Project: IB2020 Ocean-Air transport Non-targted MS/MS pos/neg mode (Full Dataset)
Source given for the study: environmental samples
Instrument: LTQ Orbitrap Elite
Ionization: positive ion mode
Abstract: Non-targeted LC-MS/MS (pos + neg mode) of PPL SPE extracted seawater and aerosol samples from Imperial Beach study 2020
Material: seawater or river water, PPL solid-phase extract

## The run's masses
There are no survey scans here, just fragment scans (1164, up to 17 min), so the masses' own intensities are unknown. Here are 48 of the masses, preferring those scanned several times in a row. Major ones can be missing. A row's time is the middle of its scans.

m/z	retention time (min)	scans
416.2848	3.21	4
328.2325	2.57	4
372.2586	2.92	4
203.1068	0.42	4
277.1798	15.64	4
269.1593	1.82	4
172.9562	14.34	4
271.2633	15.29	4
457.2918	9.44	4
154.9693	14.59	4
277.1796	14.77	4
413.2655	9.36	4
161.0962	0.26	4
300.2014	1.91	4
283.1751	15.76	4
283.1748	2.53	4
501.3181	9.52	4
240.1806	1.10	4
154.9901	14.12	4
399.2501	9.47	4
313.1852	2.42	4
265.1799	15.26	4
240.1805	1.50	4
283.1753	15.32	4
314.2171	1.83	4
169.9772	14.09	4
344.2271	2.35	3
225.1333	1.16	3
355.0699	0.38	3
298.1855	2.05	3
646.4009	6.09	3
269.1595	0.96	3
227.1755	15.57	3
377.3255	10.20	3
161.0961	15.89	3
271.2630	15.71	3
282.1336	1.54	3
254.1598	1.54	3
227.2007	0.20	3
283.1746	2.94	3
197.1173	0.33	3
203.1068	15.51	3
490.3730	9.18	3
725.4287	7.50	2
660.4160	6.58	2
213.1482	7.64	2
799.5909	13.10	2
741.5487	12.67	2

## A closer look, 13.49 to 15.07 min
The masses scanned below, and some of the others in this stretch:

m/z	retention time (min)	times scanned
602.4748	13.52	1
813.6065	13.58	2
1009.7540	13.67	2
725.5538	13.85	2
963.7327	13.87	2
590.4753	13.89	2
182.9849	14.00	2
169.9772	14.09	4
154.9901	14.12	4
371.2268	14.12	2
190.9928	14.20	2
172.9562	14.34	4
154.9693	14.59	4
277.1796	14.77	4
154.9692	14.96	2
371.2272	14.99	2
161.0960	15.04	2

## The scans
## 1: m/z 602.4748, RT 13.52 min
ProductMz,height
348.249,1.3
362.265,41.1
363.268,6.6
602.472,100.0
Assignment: Likely formula C35H65NO5 ([M+Na]+, ion C35H65NNaO5+).
Possible structures for C35H65NO5 [M+Na]+ (probability): 0.13 COC(=O)CNC(=O)CC(CCCCCCCCCCCC(C)C)OC(=O)CCC=CCCCCCCCC(C)C; 0.12 2-[9-[(Z)-pentadec-9-enoyl]oxyoctadecanoylamino]acetic acid, CCCCCC=CCCCCCCCC(=O)OC(CCCCCCCCC)CCCCCCCC(=O)NCC(=O)O; 0.07 CC(C)CCCCCCCC=CCCC(=O)OC(CCCCCCCCCCCCC(C)C)CC(=O)NCC(=O)O (in silico); 0.68 something else

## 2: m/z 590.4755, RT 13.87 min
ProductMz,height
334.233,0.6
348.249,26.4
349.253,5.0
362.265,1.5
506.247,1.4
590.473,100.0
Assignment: Fragments: 362.265 C20H37NNaO3+, 348.249 C19H35NNaO3+. Likely formula C34H65NO5 ([M+Na]+, ion C34H65NNaO5+).

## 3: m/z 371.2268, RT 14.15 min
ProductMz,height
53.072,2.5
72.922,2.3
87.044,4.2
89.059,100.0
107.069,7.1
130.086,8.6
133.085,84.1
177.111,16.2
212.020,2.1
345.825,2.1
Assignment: Assigned product ions: 177.111 C8H17O4+, 107.069 C4H11O3+, 89.059 C4H9O2+. [M+H]+ of C16H34O9: Octaethylene glycol, OCCOCCOCCOCCOCCOCCOCCOCCO, or an isomer much like it. Likely class: Organooxygen compounds.
Possible structures for C16H34O9 [M+H]+ (probability): 0.46 Octaethylene glycol, OCCOCCOCCOCCOCCOCCOCCOCCO; 0.54 something else

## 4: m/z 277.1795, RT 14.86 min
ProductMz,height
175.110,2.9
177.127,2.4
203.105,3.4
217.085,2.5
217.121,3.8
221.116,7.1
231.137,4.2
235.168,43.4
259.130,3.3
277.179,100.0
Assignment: Fragments: 235.168 C15H23O2+, 221.116 C13H17O3+. Ion formula C17H25O3+; adduct and structure open.
Possible structures for C17H24O3 [M+H]+ (probability): 0.09 (2,6-ditert-butyl-4-formylphenyl) acetate, CC(=O)Oc1c(C(C)(C)C)cc(C=O)cc1C(C)(C)C; 0.06 1-(3,5-ditert-butyl-4-hydroxyphenyl)propane-1,2-dione, CC(=O)C(=O)c1cc(C(C)(C)C)c(O)c(C(C)(C)C)c1; 0.04 (2,4-ditert-butyl-6-formylphenyl) acetate, CC(=O)Oc1c(C=O)cc(C(C)(C)C)cc1C(C)(C)C; 0.04 3,5-Di-tert-butyl-4-hydroxycinnamic acid, (E)-, CC(C)(C)c1cc(C=CC(=O)O)cc(C(C)(C)C)c1O; 0.77 something else

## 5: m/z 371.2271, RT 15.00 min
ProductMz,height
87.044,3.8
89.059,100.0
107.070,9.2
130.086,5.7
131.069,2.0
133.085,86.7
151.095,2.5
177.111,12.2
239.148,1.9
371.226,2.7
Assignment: Fragments: 177.111 C8H17O4+, 107.070 C4H11O3+, 89.059 C4H9O2+. [M+H]+ of C16H34O9: Octaethylene glycol, OCCOCCOCCOCCOCCOCCOCCOCCO, or an isomer much like it. Likely class: Organooxygen compounds.
Possible structures for C16H34O9 [M+H]+ (probability): 0.46 Octaethylene glycol, OCCOCCOCCOCCOCCOCCOCCOCCO; 0.54 something else

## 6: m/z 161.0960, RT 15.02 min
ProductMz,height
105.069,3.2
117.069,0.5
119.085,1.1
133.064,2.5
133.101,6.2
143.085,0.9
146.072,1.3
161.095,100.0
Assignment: Fragment formulas: 143.085 C11H11+, 133.064 C9H9O+, 119.085 C9H11+, 105.069 C8H9+. Ion formula C11H13O+; adduct and structure open.

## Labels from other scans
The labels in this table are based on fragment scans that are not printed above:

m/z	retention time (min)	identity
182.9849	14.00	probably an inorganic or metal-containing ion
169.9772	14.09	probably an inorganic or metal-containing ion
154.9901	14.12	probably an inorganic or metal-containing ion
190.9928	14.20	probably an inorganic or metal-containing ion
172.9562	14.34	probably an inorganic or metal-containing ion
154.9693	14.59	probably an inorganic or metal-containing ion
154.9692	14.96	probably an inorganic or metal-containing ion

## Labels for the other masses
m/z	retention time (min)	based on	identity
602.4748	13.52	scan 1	probably C35H65NO5 [M+Na]+
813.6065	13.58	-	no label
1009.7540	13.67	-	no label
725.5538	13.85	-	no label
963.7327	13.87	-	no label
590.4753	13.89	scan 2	probably C34H65NO5 [M+Na]+
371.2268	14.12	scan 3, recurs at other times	Octaethylene glycol or an isomer, C16H34O9 [M+H]+, usually a lab contaminant (perhaps background, or a peak's tail)
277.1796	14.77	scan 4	C17H25O3+
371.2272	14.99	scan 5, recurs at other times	Octaethylene glycol or an isomer, C16H34O9 [M+H]+, usually a lab contaminant (perhaps background, or a peak's tail)
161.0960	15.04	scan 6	C11H13O+